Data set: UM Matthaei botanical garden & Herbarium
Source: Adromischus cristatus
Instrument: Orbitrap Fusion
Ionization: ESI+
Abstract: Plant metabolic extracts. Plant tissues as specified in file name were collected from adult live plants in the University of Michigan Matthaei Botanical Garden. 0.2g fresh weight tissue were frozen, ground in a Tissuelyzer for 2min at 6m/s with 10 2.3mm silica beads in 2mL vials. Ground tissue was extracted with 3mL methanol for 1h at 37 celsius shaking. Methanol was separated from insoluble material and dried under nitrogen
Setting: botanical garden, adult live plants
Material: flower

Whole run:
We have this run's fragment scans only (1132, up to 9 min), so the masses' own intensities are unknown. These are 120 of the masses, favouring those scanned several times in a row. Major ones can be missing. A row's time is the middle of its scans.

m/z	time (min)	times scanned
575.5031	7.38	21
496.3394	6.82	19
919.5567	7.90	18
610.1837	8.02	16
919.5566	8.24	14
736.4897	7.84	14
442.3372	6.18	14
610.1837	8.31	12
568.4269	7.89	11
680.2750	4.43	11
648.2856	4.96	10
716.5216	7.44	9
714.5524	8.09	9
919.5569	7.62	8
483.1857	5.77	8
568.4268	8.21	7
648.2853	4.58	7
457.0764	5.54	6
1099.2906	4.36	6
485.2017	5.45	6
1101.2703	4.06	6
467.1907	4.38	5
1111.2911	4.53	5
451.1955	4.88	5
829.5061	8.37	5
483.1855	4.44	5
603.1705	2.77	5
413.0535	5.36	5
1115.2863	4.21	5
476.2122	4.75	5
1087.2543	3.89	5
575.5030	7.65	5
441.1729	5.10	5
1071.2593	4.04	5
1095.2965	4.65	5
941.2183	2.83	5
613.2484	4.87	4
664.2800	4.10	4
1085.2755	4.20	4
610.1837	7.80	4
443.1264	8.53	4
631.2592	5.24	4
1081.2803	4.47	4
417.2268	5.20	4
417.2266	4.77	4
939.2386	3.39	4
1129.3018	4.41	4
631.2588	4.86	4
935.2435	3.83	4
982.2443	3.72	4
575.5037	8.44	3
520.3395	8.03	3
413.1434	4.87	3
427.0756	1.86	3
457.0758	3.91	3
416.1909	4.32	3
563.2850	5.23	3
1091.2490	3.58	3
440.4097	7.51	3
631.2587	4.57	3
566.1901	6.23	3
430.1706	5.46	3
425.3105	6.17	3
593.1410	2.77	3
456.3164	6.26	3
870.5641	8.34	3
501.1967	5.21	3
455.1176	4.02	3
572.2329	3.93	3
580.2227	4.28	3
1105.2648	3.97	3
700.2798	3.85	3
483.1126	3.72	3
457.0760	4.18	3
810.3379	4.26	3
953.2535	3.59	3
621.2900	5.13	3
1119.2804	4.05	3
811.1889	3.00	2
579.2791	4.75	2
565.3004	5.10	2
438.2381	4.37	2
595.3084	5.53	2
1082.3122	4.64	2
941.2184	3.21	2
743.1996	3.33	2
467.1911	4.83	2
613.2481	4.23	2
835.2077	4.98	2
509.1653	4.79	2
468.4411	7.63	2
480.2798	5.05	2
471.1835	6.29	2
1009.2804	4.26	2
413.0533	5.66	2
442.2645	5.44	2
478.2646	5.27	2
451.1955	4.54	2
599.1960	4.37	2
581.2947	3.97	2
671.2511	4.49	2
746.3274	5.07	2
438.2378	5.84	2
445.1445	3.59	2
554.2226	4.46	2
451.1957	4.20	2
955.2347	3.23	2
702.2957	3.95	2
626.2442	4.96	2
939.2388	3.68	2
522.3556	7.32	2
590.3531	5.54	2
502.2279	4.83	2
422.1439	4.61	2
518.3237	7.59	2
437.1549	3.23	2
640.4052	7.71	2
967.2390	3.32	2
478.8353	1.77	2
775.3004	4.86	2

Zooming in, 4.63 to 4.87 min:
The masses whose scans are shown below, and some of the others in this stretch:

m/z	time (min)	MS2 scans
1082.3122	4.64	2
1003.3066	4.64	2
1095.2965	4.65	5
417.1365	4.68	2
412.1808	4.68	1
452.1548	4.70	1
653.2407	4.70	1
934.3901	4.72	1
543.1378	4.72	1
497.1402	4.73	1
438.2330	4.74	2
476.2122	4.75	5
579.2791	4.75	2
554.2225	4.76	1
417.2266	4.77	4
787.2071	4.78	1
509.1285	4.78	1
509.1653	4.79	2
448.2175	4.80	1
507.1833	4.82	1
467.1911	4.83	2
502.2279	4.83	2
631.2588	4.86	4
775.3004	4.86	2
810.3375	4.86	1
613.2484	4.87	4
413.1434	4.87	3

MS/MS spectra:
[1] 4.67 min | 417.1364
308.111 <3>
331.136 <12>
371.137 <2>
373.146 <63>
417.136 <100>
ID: Likely formula C16H26O11 ([M+Na]+, ion C16H26NaO11+). Confidence 0.95.
Assigned peaks: 417.136 precursor; 373.146 C15H26NaO9+; 331.136 C13H24NaO8+

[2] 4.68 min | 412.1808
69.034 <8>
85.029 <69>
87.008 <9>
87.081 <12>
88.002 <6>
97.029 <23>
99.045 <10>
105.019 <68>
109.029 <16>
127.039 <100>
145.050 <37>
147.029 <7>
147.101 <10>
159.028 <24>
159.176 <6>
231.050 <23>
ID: Appears at about the same time as scan 1, and together they fit one molecule, C16H26O11, as [M+Na]+ there and [M+NH4]+ here. That would make the ion C16H30NO11+.
Assigned peaks: 159.028 C6H7O5+; 147.101 C7H15O3+; 147.029 C5H7O5+; 145.050 C6H9O4+; 127.039 C6H7O3+; 109.029 C6H5O2+; 105.019 C3H5O4+; 99.045 C5H7O2+; 97.029 C5H5O2+; 87.081 C5H11O+; 87.008 C3H3O3+; 85.029 C4H5O2+; 69.034 C4H5O+

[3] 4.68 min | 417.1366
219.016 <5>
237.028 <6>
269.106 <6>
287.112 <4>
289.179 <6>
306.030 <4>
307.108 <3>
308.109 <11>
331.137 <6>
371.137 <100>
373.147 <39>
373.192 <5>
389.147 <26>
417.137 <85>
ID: Composition C16H26NaO11+; not identified further. This scan alone may not settle the call.

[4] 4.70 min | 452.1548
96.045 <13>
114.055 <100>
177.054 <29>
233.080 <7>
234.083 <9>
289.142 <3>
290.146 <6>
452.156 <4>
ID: Best ion formula, uncertain: C21H26NO10+. Confidence 0.66.
Assigned peaks: 452.156 precursor; 233.080 C13H13O4+; 177.054 C10H9O3+; 114.055 C5H8NO2+; 96.045 C5H6NO+
Ranked candidates for C21H25NO10 [M+H]+: 5-O-Feruloylnigrumin, COc1cc(C=CC(=O)OCC(C#N)=CCOC2OC(CO)C(O)C(O)C2O)ccc1O: 0.10; something else: 0.90

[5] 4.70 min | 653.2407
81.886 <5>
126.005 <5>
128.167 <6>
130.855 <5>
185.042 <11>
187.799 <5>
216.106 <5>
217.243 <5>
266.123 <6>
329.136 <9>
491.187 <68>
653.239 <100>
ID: Best ion formula, uncertain: C29H42NaO15+.

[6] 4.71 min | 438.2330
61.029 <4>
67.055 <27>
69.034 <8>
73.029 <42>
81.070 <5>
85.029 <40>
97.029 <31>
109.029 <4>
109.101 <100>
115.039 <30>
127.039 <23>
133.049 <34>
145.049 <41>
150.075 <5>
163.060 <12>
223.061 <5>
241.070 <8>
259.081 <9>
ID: Likely formula C19H32O10 ([M+NH4]+, ion C19H36NO10+). Confidence 1.00.
Assigned peaks: 223.061 C11H11O5+; 163.060 C6H11O5+; 150.075 C5H12NO4+; 145.049 C6H9O4+; 133.049 C5H9O4+; 127.039 C6H7O3+; 115.039 C5H7O3+; 109.101 C8H13+; 97.029 C5H5O2+; 85.029 C4H5O2+; 81.070 C6H9+; 73.029 C3H5O2+; 69.034 C4H5O+; 67.055 C5H7+; 61.029 C2H5O2+
Ranked candidates for C19H32O10 [M+NH4]+: C=CC(CCC=CC)OC1OC(COC2OCC(O)C(O)C2O)C(O)C(O)C1O (in silico): 0.13; something else: 0.87

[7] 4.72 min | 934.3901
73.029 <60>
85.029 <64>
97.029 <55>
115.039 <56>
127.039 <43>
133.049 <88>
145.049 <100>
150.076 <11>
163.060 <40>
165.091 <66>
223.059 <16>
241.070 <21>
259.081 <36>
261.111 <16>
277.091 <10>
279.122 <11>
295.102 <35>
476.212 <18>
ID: Best ion formula, uncertain: C42H64NO22+. Confidence 0.63.
Assigned peaks: 476.212 C21H34NO11+; 295.102 C11H19O9+; 279.122 C15H19O5+; 277.091 C11H17O8+; 259.081 C11H15O7+; 241.070 C11H13O6+; 223.059 C11H11O5+; 165.091 C10H13O2+; 163.060 C6H11O5+; 150.076 C5H12NO4+; 145.049 C6H9O4+; 133.049 C5H9O4+; 127.039 C6H7O3+; 115.039 C5H7O3+; 97.029 C5H5O2+; 85.029 C4H5O2+; 73.029 C3H5O2+

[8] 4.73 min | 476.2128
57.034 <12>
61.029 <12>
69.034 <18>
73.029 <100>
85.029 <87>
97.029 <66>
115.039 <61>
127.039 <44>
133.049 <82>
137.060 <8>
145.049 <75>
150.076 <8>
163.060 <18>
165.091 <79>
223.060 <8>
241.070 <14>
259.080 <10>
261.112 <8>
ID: Likely formula C21H30O11 ([M+NH4]+, ion C21H34NO11+). Confidence 1.00. Likely class: Organooxygen compounds.
Assigned peaks: 261.112 C15H17O4+; 259.080 C11H15O7+; 241.070 C11H13O6+; 223.060 C11H11O5+; 165.091 C10H13O2+; 163.060 C6H11O5+; 150.076 C5H12NO4+; 145.049 C6H9O4+; 137.060 C8H9O2+; 133.049 C5H9O4+; 127.039 C6H7O3+; 115.039 C5H7O3+; 97.029 C5H5O2+; 85.029 C4H5O2+; 73.029 C3H5O2+; 69.034 C4H5O+; 61.029 C2H5O2+; 57.034 C3H5O+
Ranked candidates for C21H30O11 [M+NH4]+: Gein, C=CCc1ccc(OC2OC(COC3OCC(O)C(O)C3O)C(O)C(O)C2O)c(OC)c1: 0.44; something else: 0.56

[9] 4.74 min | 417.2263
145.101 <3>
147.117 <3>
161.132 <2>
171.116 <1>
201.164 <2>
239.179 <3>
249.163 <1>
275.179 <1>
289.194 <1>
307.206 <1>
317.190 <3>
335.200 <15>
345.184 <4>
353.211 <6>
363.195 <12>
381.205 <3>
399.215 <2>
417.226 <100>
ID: Composition C24H33O6+; not identified further. Confidence 1.00.
Assigned peaks: 417.226 precursor; 381.205 C24H29O4+; 363.195 C24H27O3+; 353.211 C23H29O3+; 345.184 C24H25O2+; 335.200 C23H27O2+; 317.190 C23H25O+; 307.206 C22H27O+; 275.179 C21H23+; 249.163 C19H21+; 239.179 C18H23+; 201.164 C15H21+; 171.116 C13H15+; 161.132 C12H17+; 147.117 C11H15+; 145.101 C11H13+

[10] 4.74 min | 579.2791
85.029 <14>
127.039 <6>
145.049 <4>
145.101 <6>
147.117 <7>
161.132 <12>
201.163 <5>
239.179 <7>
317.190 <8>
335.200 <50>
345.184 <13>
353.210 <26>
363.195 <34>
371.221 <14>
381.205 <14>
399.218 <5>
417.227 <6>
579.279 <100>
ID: Likely Hellebrigenin glucoside, CC12CCC3C(CCC4(O)CC(OC5OC(CO)C(O)C(O)C5O)CCC34C=O)C1(O)CCC2c1ccc(=O)oc1 or a close isomer (C30H42O11, [M+H]+). Confidence 0.78. Likely class: Steroids and steroid derivatives.
Assigned peaks: 579.279 precursor; 417.227 C24H33O6+; 381.205 C24H29O4+; 371.221 C23H31O4+; 353.210 C23H29O3+; 335.200 C23H27O2+; 317.190 C23H25O+; 239.179 C18H23+; 201.163 C15H21+; 161.132 C12H17+; 147.117 C11H15+; 145.101 C11H13+; 145.049 C6H9O4+; 127.039 C6H7O3+; 85.029 C4H5O2+
Ranked candidates for C30H42O11 [M+H]+: Hellebrigenin glucoside, CC12CCC3C(CCC4(O)CC(OC5OC(CO)C(O)C(O)C5O)CCC34C=O)C1(O)CCC2c1ccc(=O)oc1: 0.18; CC12CCC3C(CCC4CC(OC5OC(CO)C(O)C(O)C5O)CCC43C=O)C1(O)CC(O)C2c1ccc(=O)oc1: 0.04; something else: 0.78

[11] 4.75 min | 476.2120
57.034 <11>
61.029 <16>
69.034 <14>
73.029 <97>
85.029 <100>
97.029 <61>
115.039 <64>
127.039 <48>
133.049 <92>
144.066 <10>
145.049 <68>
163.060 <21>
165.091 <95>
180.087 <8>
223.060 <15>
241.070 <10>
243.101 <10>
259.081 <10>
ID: Likely formula C21H30O11 ([M+NH4]+, ion C21H34NO11+). Confidence 0.99.
Assigned peaks: 259.081 C11H15O7+; 243.101 C15H15O3+; 223.060 C11H11O5+; 180.087 C6H14NO5+; 165.091 C10H13O2+; 163.060 C6H11O5+; 145.049 C6H9O4+; 133.049 C5H9O4+; 127.039 C6H7O3+; 115.039 C5H7O3+; 97.029 C5H5O2+; 85.029 C4H5O2+; 73.029 C3H5O2+; 69.034 C4H5O+; 61.029 C2H5O2+; 57.034 C3H5O+
Ranked candidates for C21H30O11 [M+NH4]+: Gein, C=CCc1ccc(OC2OC(COC3OCC(O)C(O)C3O)C(O)C(O)C2O)c(OC)c1: 0.44; something else: 0.56

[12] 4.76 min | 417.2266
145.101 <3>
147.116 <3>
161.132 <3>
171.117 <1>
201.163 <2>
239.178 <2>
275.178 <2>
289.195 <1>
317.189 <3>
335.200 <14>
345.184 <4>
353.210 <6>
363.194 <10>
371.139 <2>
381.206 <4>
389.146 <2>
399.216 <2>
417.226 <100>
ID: Likely formula C24H32O6 ([M+H]+, ion C24H33O6+). Confidence 0.93. Likely class: Steroids and steroid derivatives.
Assigned peaks: 417.226 precursor; 399.216 C24H31O5+; 381.206 C24H29O4+; 363.194 C24H27O3+; 345.184 C24H25O2+; 335.200 C23H27O2+; 289.195 C22H25+; 201.163 C15H21+; 171.117 C13H15+; 161.132 C12H17+; 147.116 C11H15+; 145.101 C11H13+
Ranked candidates for C24H32O6 [M+H]+: Hellebrigenin, CC12CCC3C(CCC4(O)CC(O)CCC34C=O)C1(O)CCC2c1ccc(=O)oc1: 0.30; Arenobufagin, CC12CCC(O)CC1CCC1C2C(O)C(=O)C2(C)C(c3ccc(=O)oc3)CCC12O: 0.22; CC12CCC(O)CC1CC(O)C1C2CC(O)C2(C)C(c3ccc(=O)oc3)CC3OC312: 0.08; CC12C(O)CC(O)CC1CCC1C2CC(O)C2(C)C(c3ccc(=O)oc3)CC3OC312: 0.07; CC12CCC3C(CCC4CC(O)CCC43C=O)C1(O)CC(O)C2c1ccc(=O)oc1: 0.06; something else: 0.27

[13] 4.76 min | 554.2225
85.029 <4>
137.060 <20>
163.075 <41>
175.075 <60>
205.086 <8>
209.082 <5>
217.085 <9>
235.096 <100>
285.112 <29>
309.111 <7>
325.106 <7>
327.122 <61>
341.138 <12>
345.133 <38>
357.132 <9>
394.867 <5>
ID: Likely formula C26H32O12 ([M+NH4]+, ion C26H36NO12+). Confidence 0.99.
Assigned peaks: 345.133 C19H21O6+; 341.138 C20H21O5+; 327.122 C19H19O5+; 285.112 C17H17O4+; 235.096 C13H15O4+; 209.082 C11H13O4+; 205.086 C12H13O3+; 175.075 C11H11O2+; 163.075 C10H11O2+; 137.060 C8H9O2+
Ranked candidates for C26H32O12 [M+NH4]+: COc1cc(C2Oc3c(OC)cc(CCC(=O)O)cc3C2COC2OC(CO)C(O)C(O)C2O)ccc1O (in silico): 0.08; 1-Hydroxypinoresinol 1-O-glucoside, COc1cc(C2OCC3(OC4OC(CO)C(O)C(O)C4O)C(c4ccc(O)c(OC)c4)OCC23)ccc1O: 0.06; something else: 0.86

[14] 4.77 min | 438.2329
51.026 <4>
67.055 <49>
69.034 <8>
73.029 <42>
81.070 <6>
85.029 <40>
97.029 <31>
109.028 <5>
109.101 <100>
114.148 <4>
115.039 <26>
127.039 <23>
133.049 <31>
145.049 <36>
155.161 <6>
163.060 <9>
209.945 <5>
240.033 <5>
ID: Likely formula C19H32O10 ([M+NH4]+, ion C19H36NO10+). Confidence 0.99. Likely class: Fatty Acyls.
Assigned peaks: 163.060 C6H11O5+; 145.049 C6H9O4+; 133.049 C5H9O4+; 127.039 C6H7O3+; 115.039 C5H7O3+; 109.101 C8H13+; 109.028 C6H5O2+; 97.029 C5H5O2+; 85.029 C4H5O2+; 81.070 C6H9+; 73.029 C3H5O2+; 69.034 C4H5O+; 67.055 C5H7+
Ranked candidates for C19H32O10 [M+NH4]+: C=CC(CCC=CC)OC1OC(COC2OCC(O)C(O)C2O)C(O)C(O)C1O (in silico): 0.13; something else: 0.87

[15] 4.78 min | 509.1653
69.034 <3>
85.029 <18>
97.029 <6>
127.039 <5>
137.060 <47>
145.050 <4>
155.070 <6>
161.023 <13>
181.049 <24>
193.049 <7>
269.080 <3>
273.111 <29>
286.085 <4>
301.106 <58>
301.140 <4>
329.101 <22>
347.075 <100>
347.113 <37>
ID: Likely formula C24H28O12 ([M+H]+, ion C24H29O12+). Confidence 0.97.
Assigned peaks: 347.113 C18H19O7+; 347.075 C17H15O8+; 329.101 C18H17O6+; 301.106 C17H17O5+; 273.111 C16H17O4+; 193.049 C10H9O4+; 181.049 C9H9O4+; 161.023 C9H5O3+; 155.070 C8H11O3+; 137.060 C8H9O2+; 127.039 C6H7O3+; 97.029 C5H5O2+; 85.029 C4H5O2+

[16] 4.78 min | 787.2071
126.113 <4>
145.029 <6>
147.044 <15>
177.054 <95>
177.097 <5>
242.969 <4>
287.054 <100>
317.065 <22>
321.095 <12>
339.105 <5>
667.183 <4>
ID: Likely formula C37H38O19 ([M+H]+, ion C37H39O19+). Confidence 0.96. Likely class: Flavonoids.
Assigned peaks: 317.065 C16H13O7+; 287.054 C15H11O6+; 177.054 C10H9O3+; 147.044 C9H7O2+; 145.029 C9H5O2+
Ranked candidates for C37H38O19 [M+H]+: COc1cc(C=CC(=O)OCC2OC(OC3C(Oc4c(-c5ccc(O)cc5)oc5cc(O)cc(O)c5c4=O)OC(CO)C(O)C3O)C(O)C(O)C2O)ccc1O: 0.09; COc1cc(C=CC(=O)OCC2OC(Oc3c(-c4ccc(O)cc4)oc4cc(OC5OC(CO)C(O)C(O)C5O)cc(O)c4c3=O)C(O)C(O)C2O)ccc1O: 0.05; COc1cc(C=CC(=O)OC2C(Oc3cc(O)c4c(=O)c(OC5OC(CO)C(O)C(O)C5O)c(-c5ccc(O)cc5)oc4c3)OC(CO)C(O)C2O)ccc1O: 0.05; Allivictoside F, COc1cc(C=CC(=O)OC2C(Oc3c(-c4ccc(O)cc4)oc4cc(OC5OC(CO)C(O)C(O)C5O)cc(O)c4c3=O)OC(CO)C(O)C2O)ccc1O: 0.04; something else: 0.77

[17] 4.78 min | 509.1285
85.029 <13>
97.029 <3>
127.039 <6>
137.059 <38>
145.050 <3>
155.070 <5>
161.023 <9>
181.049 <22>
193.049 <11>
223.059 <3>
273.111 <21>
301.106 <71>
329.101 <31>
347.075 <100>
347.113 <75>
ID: Likely formula C23H24O13 ([M+H]+, ion C23H25O13+). Confidence 0.98.
Assigned peaks: 347.113 C18H19O7+; 347.075 C17H15O8+; 329.101 C18H17O6+; 301.106 C17H17O5+; 273.111 C16H17O4+; 193.049 C10H9O4+; 181.049 C9H9O4+; 161.023 C9H5O3+; 155.070 C8H11O3+; 137.059 C8H9O2+; 127.039 C6H7O3+; 85.029 C4H5O2+
Ranked candidates for C23H24O13 [M+H]+: Syringetin-3-O-glucoside, COc1cc(-c2oc3cc(O)cc(O)c3c(=O)c2OC2OC(CO)C(O)C(O)C2O)cc(OC)c1O: 0.13; something else: 0.87

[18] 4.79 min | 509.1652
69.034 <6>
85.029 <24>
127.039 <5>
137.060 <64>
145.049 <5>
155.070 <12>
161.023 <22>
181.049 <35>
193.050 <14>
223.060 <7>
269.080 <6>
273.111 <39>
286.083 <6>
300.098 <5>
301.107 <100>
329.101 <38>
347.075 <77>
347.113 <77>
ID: Likely formula C24H28O12 ([M+H]+, ion C24H29O12+). Confidence 0.97.
Assigned peaks: 347.113 C18H19O7+; 329.101 C18H17O6+; 301.107 C17H17O5+; 273.111 C16H17O4+; 269.080 C16H13O4+; 223.060 C11H11O5+; 193.050 C10H9O4+; 181.049 C9H9O4+; 161.023 C9H5O3+; 155.070 C8H11O3+; 145.049 C6H9O4+; 137.060 C8H9O2+; 127.039 C6H7O3+; 85.029 C4H5O2+; 69.034 C4H5O+

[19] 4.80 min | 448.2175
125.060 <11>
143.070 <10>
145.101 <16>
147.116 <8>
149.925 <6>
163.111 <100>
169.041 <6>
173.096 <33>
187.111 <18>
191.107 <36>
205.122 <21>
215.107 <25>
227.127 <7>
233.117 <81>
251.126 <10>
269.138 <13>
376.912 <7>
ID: Likely formula C20H30O10 ([M+NH4]+, ion C20H34NO10+). Confidence 0.96.
Assigned peaks: 269.138 C14H21O5+; 233.117 C14H17O3+; 215.107 C14H15O2+; 205.122 C13H17O2+; 191.107 C12H15O2+; 187.111 C13H15O+; 173.096 C12H13O+; 163.111 C11H15O+; 147.116 C11H15+; 145.101 C11H13+; 143.070 C7H11O3+; 125.060 C7H9O2+
Ranked candidates for C20H30O10 [M+NH4]+: CC(C=CC(=O)O)=CC=CCC(OC1OC(CO)C(O)C(O)C1O)C(C)CC(=O)O: 0.41; something else: 0.59

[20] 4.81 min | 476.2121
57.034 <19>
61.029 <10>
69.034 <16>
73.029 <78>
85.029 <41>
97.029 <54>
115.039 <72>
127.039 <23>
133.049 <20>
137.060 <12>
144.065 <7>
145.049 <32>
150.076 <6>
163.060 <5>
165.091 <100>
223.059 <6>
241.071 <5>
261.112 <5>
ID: Likely formula C21H30O11 ([M+NH4]+, ion C21H34NO11+). Confidence 1.00.
Assigned peaks: 261.112 C15H17O4+; 241.071 C11H13O6+; 223.059 C11H11O5+; 165.091 C10H13O2+; 163.060 C6H11O5+; 150.076 C5H12NO4+; 145.049 C6H9O4+; 137.060 C8H9O2+; 133.049 C5H9O4+; 127.039 C6H7O3+; 115.039 C5H7O3+; 97.029 C5H5O2+; 85.029 C4H5O2+; 73.029 C3H5O2+; 69.034 C4H5O+; 61.029 C2H5O2+; 57.034 C3H5O+
Ranked candidates for C21H30O11 [M+NH4]+: Gein, C=CCc1ccc(OC2OC(COC3OCC(O)C(O)C3O)C(O)C(O)C2O)c(OC)c1: 0.44; something else: 0.56

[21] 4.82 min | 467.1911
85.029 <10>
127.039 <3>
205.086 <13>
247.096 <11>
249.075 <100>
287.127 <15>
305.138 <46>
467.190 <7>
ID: Composition C23H31O10+; not identified further. Confidence 0.98.
Assigned peaks: 467.190 precursor; 305.138 C17H21O5+; 287.127 C17H19O4+; 249.075 C13H13O5+; 247.096 C14H15O4+; 205.086 C12H13O3+; 85.029 C4H5O2+

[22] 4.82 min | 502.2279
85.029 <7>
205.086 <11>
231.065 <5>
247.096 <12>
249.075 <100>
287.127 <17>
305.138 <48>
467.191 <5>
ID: Likely formula C23H32O11 ([M+NH4]+, ion C23H36NO11+). Confidence 0.96.
Assigned peaks: 467.191 C23H31O10+; 305.138 C17H21O5+; 249.075 C13H13O5+; 247.096 C14H15O4+; 231.065 C13H11O4+; 205.086 C12H13O3+; 85.029 C4H5O2+

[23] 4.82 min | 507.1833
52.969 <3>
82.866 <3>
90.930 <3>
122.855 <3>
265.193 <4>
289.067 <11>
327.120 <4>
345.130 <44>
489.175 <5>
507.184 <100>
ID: Elutes with scan 22, and the two masses fit one molecule, C23H32O11, as [M+NH4]+ there and [M+Na]+ here. The ion is then C23H32NaO11+.
Assigned peaks: 507.184 precursor; 345.130 C17H22NaO6+; 327.120 C17H20NaO5+; 289.067 C13H14NaO6+

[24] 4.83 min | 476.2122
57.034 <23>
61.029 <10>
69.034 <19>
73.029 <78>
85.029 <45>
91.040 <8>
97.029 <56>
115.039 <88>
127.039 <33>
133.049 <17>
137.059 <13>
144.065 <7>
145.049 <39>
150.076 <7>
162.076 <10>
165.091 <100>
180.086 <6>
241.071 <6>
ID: Likely formula C21H30O11 ([M+NH4]+, ion C21H34NO11+). Confidence 1.00.
Assigned peaks: 241.071 C11H13O6+; 180.086 C6H14NO5+; 165.091 C10H13O2+; 162.076 C6H12NO4+; 150.076 C5H12NO4+; 145.049 C6H9O4+; 137.059 C8H9O2+; 133.049 C5H9O4+; 127.039 C6H7O3+; 115.039 C5H7O3+; 97.029 C5H5O2+; 91.040 C3H7O3+; 85.029 C4H5O2+; 73.029 C3H5O2+; 69.034 C4H5O+; 61.029 C2H5O2+; 57.034 C3H5O+
Ranked candidates for C21H30O11 [M+NH4]+: Gein, C=CCc1ccc(OC2OC(COC3OCC(O)C(O)C3O)C(O)C(O)C2O)c(OC)c1: 0.44; something else: 0.56

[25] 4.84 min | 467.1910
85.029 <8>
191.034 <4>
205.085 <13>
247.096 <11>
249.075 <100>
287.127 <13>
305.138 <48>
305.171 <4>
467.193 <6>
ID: Appears at about the same time as scan 22, and together they fit one molecule, C23H32O11, as [M+NH4]+ there and [M+H-H2O]+ here. So this ion is probably C23H31O10+.
Assigned peaks: 467.193 precursor; 305.138 C17H21O5+; 249.075 C13H13O5+; 247.096 C14H15O4+; 205.085 C12H13O3+; 85.029 C4H5O2+

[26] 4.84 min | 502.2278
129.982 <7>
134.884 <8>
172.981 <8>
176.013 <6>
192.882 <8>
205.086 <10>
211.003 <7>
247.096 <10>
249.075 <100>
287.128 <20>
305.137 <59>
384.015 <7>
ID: Likely formula C23H32O11 ([M+NH4]+, ion C23H36NO11+). Confidence 0.95.
Assigned peaks: 249.075 C13H13O5+; 247.096 C14H15O4+; 205.086 C12H13O3+

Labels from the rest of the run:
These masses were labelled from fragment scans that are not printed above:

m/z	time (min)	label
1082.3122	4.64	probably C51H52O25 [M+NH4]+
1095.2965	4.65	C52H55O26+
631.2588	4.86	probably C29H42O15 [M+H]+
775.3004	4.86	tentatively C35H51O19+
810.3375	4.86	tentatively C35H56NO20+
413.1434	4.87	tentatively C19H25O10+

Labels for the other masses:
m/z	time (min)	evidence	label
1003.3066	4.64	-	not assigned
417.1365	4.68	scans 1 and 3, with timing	probably [M+Na]+ of the molecule that gives 412.1808 (C16H26O11)
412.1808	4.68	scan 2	probably C16H26O11 [M+NH4]+
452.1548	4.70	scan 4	tentatively C21H26NO10+
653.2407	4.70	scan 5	tentatively C29H42NaO15+
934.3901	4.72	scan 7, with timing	probably [2M+NH4]+ of the molecule that gives 476.2122 (C21H30O11)
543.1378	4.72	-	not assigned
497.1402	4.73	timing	probably [M+K]+ of the molecule that gives 476.2122 (C21H30O11)
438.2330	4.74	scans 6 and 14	probably C19H32O10 [M+NH4]+
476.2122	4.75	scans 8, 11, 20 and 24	probably C21H30O11 [M+NH4]+
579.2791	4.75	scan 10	likely Hellebrigenin glucoside or an isomer, C30H42O11 [M+H]+
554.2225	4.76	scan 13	probably C26H32O12 [M+NH4]+
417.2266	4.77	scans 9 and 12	probably C24H32O6 [M+H]+
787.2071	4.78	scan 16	probably C37H38O19 [M+H]+
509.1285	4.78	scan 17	probably C23H24O13 [M+H]+
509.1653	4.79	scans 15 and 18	probably C24H28O12 [M+H]+
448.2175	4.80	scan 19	probably C20H30O10 [M+NH4]+
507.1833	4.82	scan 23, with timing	probably [M+Na]+ of the molecule that gives 502.2279 (C23H32O11)
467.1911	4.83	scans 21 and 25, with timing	probably [M+H-H2O]+ of the molecule that gives 502.2279 (C23H32O11)
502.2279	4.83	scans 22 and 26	probably C23H32O11 [M+NH4]+
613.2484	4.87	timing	probably [M+H-H2O]+ of the molecule that gives 631.2588 (C29H42O15)

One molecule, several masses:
- At 4.68 min, 2 masses probably come from one molecule, C16H26O11: 412.1808 [M+NH4]+ and 417.1365 [M+Na]+.
- At 4.75 min, 3 masses probably come from one molecule, C21H30O11: 476.2122 [M+NH4]+, 497.1402 [M+K]+ and 934.3901 [2M+NH4]+.
- At 4.83 min, 3 masses probably come from one molecule, C23H32O11: 502.2279 [M+NH4]+, 507.1833 [M+Na]+ and 467.1911 [M+H-H2O]+.
- At 4.86 min, 2 masses probably come from one molecule, C29H42O15: 631.2588 [M+H]+ and 613.2484 [M+H-H2O]+.